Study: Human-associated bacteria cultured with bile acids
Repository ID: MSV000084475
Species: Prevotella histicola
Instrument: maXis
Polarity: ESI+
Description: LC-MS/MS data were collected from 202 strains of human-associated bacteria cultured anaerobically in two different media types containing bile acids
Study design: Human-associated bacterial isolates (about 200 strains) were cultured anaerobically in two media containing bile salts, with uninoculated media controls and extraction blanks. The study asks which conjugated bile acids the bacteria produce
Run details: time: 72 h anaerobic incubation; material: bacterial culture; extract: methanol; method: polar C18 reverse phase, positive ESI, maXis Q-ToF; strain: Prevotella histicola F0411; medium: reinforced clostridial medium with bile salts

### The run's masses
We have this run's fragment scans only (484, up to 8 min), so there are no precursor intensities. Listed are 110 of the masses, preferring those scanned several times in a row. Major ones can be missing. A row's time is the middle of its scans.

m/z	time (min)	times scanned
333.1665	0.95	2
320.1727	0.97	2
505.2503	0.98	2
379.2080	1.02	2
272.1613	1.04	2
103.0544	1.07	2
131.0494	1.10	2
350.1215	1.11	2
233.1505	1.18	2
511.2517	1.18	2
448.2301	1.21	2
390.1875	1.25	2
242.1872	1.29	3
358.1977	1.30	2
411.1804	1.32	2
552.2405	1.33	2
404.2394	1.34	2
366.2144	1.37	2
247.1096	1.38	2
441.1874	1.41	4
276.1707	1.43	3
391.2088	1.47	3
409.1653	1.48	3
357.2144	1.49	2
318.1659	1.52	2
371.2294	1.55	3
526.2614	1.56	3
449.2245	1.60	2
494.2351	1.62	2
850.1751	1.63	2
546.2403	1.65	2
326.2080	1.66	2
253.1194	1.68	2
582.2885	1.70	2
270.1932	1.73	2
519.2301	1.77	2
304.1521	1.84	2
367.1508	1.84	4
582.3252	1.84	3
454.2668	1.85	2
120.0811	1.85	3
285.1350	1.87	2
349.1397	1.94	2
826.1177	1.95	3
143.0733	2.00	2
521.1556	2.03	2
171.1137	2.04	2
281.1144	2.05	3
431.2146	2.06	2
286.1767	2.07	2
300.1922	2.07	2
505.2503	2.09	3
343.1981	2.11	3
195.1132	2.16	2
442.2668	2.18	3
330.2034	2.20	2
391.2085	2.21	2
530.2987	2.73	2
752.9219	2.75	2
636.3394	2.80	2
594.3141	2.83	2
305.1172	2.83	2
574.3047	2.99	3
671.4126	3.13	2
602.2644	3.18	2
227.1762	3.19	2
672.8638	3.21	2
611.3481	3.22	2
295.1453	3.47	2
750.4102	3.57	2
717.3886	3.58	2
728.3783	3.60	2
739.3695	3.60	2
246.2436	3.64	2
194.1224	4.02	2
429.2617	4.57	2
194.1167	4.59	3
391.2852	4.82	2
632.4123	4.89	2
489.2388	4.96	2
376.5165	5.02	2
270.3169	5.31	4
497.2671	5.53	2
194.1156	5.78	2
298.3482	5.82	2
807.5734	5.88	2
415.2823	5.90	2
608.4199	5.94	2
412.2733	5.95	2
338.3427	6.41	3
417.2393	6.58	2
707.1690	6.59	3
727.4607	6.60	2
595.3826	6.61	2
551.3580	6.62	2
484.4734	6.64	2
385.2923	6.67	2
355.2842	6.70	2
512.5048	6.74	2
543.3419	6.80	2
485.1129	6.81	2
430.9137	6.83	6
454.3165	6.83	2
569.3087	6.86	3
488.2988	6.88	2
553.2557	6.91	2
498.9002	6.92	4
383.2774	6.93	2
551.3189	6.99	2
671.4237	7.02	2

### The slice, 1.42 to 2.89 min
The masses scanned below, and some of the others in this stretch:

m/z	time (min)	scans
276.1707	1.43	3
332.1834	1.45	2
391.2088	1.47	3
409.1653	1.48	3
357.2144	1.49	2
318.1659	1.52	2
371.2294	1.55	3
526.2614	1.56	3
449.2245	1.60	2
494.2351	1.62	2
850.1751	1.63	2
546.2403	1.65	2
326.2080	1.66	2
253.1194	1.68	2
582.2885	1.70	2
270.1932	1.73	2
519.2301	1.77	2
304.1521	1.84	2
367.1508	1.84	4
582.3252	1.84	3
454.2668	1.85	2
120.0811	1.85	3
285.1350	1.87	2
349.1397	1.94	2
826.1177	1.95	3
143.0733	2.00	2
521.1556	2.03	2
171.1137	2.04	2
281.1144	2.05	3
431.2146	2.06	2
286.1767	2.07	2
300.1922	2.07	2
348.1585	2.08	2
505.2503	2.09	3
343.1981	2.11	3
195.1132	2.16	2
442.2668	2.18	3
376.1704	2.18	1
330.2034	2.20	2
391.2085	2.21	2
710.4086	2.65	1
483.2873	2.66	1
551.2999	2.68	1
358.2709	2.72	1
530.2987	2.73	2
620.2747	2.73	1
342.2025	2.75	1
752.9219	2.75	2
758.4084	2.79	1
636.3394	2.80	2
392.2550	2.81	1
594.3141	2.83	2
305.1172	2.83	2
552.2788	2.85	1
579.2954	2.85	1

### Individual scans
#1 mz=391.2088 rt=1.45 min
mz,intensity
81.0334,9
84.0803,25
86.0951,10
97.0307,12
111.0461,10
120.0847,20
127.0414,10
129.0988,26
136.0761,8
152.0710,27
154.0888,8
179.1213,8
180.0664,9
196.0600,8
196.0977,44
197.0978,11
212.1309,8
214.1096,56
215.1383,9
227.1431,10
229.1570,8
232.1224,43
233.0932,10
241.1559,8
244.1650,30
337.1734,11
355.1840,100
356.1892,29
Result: Best ion formula, uncertain: C17H31N2O8+. This scan alone may not settle the call.

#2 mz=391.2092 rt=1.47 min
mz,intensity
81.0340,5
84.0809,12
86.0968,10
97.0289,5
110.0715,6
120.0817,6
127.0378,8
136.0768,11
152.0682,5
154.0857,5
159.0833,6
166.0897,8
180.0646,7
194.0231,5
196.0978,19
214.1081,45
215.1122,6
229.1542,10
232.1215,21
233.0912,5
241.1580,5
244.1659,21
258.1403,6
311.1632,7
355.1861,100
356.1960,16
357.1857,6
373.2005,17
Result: Ion C17H31N2O8+, likely [M+H]+ of C17H30N2O8; structure open. This scan alone may not settle the call. Estimated probability 0.70.

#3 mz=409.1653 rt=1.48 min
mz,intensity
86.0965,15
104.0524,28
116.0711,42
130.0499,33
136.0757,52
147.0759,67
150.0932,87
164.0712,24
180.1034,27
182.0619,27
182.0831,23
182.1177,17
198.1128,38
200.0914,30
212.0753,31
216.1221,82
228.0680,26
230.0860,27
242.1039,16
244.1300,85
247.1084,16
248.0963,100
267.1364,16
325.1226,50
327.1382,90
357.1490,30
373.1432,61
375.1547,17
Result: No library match. Formula: undetermined. Precursor loses 2 H2O to 373.1432. Fragments with one fitting formula: 147.0759 C5H11N2O3+, 130.0499 C5H8NO3+, 116.0711 C5H10NO2+, 86.0965 C5H12N+. Often a marker: 86.0965 (leucine or isoleucine immonium); isomers are possible.

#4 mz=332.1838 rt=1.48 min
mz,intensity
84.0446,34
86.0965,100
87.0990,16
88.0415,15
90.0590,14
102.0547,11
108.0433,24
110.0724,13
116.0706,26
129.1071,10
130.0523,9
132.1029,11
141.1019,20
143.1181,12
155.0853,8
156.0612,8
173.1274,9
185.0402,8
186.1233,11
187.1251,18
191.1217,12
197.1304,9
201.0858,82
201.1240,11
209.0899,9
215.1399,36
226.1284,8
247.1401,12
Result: Ion C14H26N3O6+, likely [M+H]+ of C14H25N3O6; structure open. This scan alone may not settle the call. Estimated probability 0.73.
Candidates for C14H25N3O6 [M+H]+, with the chance of each:
Ile-Glu-Ala, CCC(C)C(N)C(=O)NC(CCC(=O)O)C(=O)NC(C)C(=O)O 15%
Glu-Ala-Leu, CC(C)CC(NC(=O)C(C)NC(=O)C(N)CCC(=O)O)C(=O)O 3%
Ala-Glu-Ile, CCC(C)C(NC(=O)C(CCC(=O)O)NC(=O)C(C)N)C(=O)O 3%
none of these 79%

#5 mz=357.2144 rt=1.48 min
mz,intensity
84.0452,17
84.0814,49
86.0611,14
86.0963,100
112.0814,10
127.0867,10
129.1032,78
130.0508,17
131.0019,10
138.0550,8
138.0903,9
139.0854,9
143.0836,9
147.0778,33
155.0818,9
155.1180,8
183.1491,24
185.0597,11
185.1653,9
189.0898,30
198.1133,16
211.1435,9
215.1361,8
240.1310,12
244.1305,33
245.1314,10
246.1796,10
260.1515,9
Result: Tentatively Ile-Pro-Gln, CCC(C)C(N)C(=O)N1CCCC1C(=O)NC(CCC(N)=O)C(=O)O or a related isomer (C16H28N4O5, [M+H]+). This scan alone may not settle the call. Estimated probability 0.51.
Candidates for C16H28N4O5 [M+H]+, with the chance of each:
Ile-Pro-Gln, CCC(C)C(N)C(=O)N1CCCC1C(=O)NC(CCC(N)=O)C(=O)O 31%
Leu-Pro-Gln, CC(C)CC(N)C(=O)N1CCCC1C(=O)NC(CCC(N)=O)C(=O)O 16%
none of these 53%

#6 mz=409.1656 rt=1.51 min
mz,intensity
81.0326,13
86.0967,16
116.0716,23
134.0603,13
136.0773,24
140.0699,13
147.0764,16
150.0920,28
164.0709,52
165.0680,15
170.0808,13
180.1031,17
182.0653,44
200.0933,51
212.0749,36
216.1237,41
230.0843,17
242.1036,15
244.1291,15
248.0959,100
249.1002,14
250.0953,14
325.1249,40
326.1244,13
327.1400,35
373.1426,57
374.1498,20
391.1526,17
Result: Best ion formula, uncertain: C16H29N2O8S+. Estimated probability 0.69.
Candidates for C16H28N2O8S [M+H]+, with the chance of each:
CSCCC(NCC(=O)C(O)C(O)C(O)CO)C(=O)N1CCCC1C(=O)O (in silico) 15%
none of these 85%

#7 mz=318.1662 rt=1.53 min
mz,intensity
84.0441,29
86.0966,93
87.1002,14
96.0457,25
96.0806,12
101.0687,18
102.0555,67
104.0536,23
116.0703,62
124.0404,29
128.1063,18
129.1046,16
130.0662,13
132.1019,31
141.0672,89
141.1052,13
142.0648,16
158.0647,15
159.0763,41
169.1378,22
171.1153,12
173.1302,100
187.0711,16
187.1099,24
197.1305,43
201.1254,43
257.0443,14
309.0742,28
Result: Best ion formula, uncertain: C13H24N3O6+.

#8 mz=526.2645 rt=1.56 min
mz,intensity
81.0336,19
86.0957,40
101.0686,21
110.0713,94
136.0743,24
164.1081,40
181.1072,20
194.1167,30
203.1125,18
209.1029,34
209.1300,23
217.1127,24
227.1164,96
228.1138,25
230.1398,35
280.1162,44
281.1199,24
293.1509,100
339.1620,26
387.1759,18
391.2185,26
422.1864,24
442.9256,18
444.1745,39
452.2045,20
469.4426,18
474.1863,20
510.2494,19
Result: Best ion formula, uncertain: C22H36N7O8+. This scan alone may not settle the call. Estimated probability 0.67.

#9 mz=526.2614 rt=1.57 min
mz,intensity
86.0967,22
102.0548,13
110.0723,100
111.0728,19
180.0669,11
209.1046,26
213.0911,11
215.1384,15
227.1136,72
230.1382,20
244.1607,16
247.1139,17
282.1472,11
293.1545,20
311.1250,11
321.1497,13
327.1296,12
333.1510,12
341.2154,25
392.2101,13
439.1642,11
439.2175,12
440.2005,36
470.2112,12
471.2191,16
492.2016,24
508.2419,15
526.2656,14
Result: Best ion formula, uncertain: C22H36N7O8+. This scan alone may not settle the call. Estimated probability 0.70.

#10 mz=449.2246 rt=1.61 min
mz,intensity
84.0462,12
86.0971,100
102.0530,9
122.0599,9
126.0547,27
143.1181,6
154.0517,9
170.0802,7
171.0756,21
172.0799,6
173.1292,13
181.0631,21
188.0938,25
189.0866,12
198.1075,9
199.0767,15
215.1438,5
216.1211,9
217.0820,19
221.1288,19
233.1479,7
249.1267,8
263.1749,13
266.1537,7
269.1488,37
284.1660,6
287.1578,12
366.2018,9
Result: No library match. Formula: undetermined. Fragments with one fitting formula: 171.0756 C7H11N2O3+, 143.1181 C7H15N2O+, 86.0971 C5H12N+. Often a marker: 86.0971 (leucine or isoleucine immonium); isomers are possible.

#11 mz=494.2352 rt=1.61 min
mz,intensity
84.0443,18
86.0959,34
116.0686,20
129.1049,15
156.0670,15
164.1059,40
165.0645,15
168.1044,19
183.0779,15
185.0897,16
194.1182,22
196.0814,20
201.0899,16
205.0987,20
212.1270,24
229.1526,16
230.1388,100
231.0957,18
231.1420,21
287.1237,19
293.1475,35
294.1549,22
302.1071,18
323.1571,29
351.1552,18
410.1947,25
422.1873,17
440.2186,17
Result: Best ion formula, uncertain: C20H36N3O11+. This scan alone may not settle the call. Estimated probability 0.72.

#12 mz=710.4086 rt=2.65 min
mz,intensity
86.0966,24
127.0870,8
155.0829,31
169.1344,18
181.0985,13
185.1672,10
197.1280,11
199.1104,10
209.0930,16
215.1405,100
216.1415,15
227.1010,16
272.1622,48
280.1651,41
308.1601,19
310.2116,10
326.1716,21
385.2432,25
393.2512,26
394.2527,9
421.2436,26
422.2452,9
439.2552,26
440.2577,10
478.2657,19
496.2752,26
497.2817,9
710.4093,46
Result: Tentatively CC(C)CC(NC(=O)C(NC(=O)C1CCCN1C(=O)C(N)CCC(=O)O)C(C)C)C(=O)NCC(=O)N1CCCC1C(=O)NC(C(=O)O)C(C)C or a related isomer (C33H55N7O10, [M+H]+). Estimated probability 0.51.

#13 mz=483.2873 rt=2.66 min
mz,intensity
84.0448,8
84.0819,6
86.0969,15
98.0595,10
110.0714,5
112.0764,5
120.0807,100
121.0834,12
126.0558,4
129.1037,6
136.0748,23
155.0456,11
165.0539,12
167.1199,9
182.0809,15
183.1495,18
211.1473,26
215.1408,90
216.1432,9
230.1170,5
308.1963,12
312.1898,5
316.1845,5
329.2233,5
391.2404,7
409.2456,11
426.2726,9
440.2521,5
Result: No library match. Formula: undetermined. Fragments with one fitting formula: 120.0807 C8H10N+, 112.0764 C6H10NO+, 86.0969 C5H12N+, 84.0448 C4H6NO+. Often a marker: 120.0807 (phenylalanine immonium), 86.0969 (leucine or isoleucine immonium); isomers are possible.

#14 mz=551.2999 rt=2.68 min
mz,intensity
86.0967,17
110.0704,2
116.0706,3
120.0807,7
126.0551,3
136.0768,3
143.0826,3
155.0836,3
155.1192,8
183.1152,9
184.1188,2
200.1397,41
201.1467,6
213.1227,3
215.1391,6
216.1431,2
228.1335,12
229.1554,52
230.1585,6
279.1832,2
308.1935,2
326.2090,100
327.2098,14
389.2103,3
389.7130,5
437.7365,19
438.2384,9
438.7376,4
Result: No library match. Formula: undetermined. Fragments with one fitting formula: 120.0807 C8H10N+, 86.0967 C5H12N+. Often a marker: 86.0967 (leucine or isoleucine immonium); isomers are possible.

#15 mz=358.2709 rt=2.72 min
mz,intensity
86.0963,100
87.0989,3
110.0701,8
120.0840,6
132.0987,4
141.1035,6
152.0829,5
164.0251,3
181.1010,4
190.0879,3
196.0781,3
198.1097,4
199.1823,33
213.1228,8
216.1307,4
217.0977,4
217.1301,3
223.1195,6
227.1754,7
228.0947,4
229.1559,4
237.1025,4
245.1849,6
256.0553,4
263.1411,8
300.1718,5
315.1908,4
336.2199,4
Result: Composition C18H36N3O4+; not identified further. This scan alone may not settle the call. Estimated probability 0.93.
Candidates for C18H35N3O4 [M+H]+, with the chance of each:
Leu-leu-leu, CC(C)CC(N)C(=O)NC(CC(C)C)C(=O)NC(CC(C)C)C(=O)O 29%
Ile-Ile-Ile, CCC(C)C(N)C(=O)NC(C(=O)NC(C(=O)O)C(C)CC)C(C)CC 9%
Leu-Ile-Ile, CCC(C)C(NC(=O)C(NC(=O)C(N)CC(C)C)C(C)CC)C(=O)O 5%
Leu-Leu-Ile, CCC(C)C(NC(=O)C(CC(C)C)NC(=O)C(N)CC(C)C)C(=O)O 4%
Ile-Ile-Leu, CCC(C)C(N)C(=O)NC(C(=O)NC(CC(C)C)C(=O)O)C(C)CC 3%
none of these 50%

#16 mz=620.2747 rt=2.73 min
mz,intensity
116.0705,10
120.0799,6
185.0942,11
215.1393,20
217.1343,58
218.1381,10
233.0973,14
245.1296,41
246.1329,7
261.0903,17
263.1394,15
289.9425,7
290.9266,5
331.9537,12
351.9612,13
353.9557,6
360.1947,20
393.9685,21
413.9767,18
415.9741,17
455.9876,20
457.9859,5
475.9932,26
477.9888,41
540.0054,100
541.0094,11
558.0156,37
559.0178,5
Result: Ion C29H42N5O8S+, likely [M+H]+ of C29H41N5O8S; structure open. Much of the strong signal is not assigned to this ion.

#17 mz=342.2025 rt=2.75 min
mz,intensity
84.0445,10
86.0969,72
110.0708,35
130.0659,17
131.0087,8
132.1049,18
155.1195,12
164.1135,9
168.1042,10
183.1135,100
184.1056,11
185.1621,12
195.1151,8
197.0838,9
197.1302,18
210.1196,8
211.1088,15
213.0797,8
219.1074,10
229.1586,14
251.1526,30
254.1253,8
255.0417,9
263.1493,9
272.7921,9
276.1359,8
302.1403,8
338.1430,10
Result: Best ion formula, uncertain: C16H28N3O5+. Estimated probability 0.71.

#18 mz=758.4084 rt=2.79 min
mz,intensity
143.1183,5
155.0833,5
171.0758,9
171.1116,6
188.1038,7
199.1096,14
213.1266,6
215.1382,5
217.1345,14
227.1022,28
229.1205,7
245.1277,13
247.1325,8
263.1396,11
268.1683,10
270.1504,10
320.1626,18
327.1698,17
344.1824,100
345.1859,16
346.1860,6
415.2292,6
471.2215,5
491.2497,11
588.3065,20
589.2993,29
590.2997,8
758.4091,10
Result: Ion C37H56N7O10+, likely [M+H]+ of C37H55N7O10; structure open. Estimated probability 0.83.
Candidates for C37H55N7O10 [M+H]+, with the chance of each:
CC(NC(=O)C(N)C(C)C)C(=O)N1CCCC1C(=O)NC(Cc1ccccc1)C(=O)N1CCCC1C(=O)NC(CCC(=O)O)C(=O)NC(C(=O)O)C(C)C (in silico) 22%
none of these 78%

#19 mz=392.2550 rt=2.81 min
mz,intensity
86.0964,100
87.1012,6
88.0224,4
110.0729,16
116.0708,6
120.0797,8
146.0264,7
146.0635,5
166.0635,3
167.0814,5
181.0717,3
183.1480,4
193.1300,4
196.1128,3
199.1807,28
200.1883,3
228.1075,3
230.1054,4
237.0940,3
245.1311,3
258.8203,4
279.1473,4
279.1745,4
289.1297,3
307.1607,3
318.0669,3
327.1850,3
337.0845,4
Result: Best ion formula, uncertain: C21H34N3O4+. Estimated probability 0.58.
Candidates for C21H33N3O4 [M+H]+, with the chance of each:
Leu-Leu-Phe, CC(C)CC(N)C(=O)NC(CC(C)C)C(=O)NC(Cc1ccccc1)C(=O)O 21%
Leu-Ile-Phe, CCC(C)C(NC(=O)C(N)CC(C)C)C(=O)NC(Cc1ccccc1)C(=O)O 7%
Ile-Ile-Phe, CCC(C)C(N)C(=O)NC(C(=O)NC(Cc1ccccc1)C(=O)O)C(C)CC 6%
Ile-Leu-Phe, CCC(C)C(N)C(=O)NC(CC(C)C)C(=O)NC(Cc1ccccc1)C(=O)O 6%
Leu-Phe-Leu, CC(C)CC(N)C(=O)NC(Cc1ccccc1)C(=O)NC(CC(C)C)C(=O)O 5%
none of these 55%

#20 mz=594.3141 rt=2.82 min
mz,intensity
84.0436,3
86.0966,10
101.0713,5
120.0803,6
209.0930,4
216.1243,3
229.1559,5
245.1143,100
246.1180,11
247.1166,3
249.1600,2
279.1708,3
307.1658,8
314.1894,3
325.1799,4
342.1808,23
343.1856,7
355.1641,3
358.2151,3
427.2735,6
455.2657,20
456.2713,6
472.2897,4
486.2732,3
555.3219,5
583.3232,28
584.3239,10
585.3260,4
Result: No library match. Formula: undetermined. Fragments with one fitting formula: 120.0803 C8H10N+, 86.0966 C5H12N+.

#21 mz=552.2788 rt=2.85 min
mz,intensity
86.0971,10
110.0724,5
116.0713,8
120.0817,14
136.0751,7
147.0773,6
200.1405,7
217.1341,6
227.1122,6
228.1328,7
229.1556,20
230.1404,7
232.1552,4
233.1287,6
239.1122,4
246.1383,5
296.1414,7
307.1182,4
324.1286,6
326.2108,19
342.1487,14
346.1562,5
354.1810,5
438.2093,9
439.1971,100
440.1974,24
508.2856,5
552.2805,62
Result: Ion C27H39N5NaO6+, likely [M+Na]+ of C27H39N5O6; structure open. This scan alone may not settle the call. Estimated probability 0.88.
Candidates for C27H39N5O6 [M+Na]+, with the chance of each:
CCC(C)C(NC(=O)C1CCCN1C(=O)C(Cc1ccccc1)NC(=O)C1CCCN1C(=O)CN)C(=O)O 9%
CC(C)CC(NC(=O)C1CCCN1C(=O)C(Cc1ccccc1)NC(=O)C1CCCN1C(=O)CN)C(=O)O 4%
none of these 87%

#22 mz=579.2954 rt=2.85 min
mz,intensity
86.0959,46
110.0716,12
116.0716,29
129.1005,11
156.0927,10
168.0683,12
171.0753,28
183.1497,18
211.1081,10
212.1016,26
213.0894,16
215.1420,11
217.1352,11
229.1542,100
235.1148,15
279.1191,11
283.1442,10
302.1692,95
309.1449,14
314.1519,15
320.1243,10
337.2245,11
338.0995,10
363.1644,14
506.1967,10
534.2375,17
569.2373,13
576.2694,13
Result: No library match. Formula: undetermined. Precursor loses C2H7N to 534.2375. Fragments with one fitting formula: 86.0959 C5H12N+. Often a marker: 86.0959 (leucine or isoleucine immonium); isomers are possible.

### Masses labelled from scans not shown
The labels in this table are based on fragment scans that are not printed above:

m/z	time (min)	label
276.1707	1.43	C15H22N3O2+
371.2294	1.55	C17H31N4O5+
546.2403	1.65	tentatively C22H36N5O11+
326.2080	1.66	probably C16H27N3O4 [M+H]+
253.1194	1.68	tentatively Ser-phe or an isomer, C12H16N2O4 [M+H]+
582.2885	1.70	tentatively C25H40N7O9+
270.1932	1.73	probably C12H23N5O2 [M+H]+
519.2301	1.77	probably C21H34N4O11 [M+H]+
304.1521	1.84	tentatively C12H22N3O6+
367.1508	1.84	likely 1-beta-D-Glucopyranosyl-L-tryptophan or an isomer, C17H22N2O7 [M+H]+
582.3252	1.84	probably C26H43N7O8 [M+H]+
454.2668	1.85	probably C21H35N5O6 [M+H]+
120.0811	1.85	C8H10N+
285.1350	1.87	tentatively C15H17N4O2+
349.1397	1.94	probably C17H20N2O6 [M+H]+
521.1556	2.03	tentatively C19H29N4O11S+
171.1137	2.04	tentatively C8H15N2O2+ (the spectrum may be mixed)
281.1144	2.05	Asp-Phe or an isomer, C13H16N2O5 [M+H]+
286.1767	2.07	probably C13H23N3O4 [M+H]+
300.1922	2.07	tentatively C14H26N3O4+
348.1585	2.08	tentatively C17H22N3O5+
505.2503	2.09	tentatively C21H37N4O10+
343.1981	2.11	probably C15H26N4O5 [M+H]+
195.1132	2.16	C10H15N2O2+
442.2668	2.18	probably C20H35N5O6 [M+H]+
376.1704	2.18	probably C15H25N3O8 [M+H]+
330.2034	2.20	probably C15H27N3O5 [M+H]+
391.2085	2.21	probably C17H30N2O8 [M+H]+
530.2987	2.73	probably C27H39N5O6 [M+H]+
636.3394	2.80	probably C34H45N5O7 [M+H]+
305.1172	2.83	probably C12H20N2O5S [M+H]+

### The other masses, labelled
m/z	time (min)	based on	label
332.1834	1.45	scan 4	probably C14H25N3O6 [M+H]+
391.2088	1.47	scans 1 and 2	probably C17H30N2O8 [M+H]+
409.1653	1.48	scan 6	tentatively C16H29N2O8S+
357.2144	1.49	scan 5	tentatively Ile-Pro-Gln or an isomer, C16H28N4O5 [M+H]+
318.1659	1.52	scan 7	tentatively C13H24N3O6+
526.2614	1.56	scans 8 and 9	tentatively C22H36N7O8+
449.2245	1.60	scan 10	unknown
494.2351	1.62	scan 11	tentatively C20H36N3O11+
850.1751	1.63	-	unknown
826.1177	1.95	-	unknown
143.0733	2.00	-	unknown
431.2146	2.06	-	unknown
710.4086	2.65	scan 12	tentatively CC(C)CC(NC(=O)C(NC(=O)C1CCCN1C(=O)C(N)CCC(=O)O)C(C)C)C(=O)NCC(=O)N1CCCC1C(=O)NC(C(=O)O)C(C)C or an isomer, C33H55N7O10 [M+H]+
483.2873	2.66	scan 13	unknown
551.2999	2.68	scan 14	unknown
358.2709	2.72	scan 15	probably C18H36N3O4+
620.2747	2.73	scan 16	probably C29H41N5O8S [M+H]+ (the spectrum may be mixed)
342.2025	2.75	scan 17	tentatively C16H28N3O5+
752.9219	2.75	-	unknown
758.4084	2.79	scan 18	probably C37H55N7O10 [M+H]+
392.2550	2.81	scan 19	tentatively C21H34N3O4+
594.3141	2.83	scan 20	unknown
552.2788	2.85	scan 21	probably C27H39N5O6 [M+Na]+
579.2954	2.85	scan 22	unknown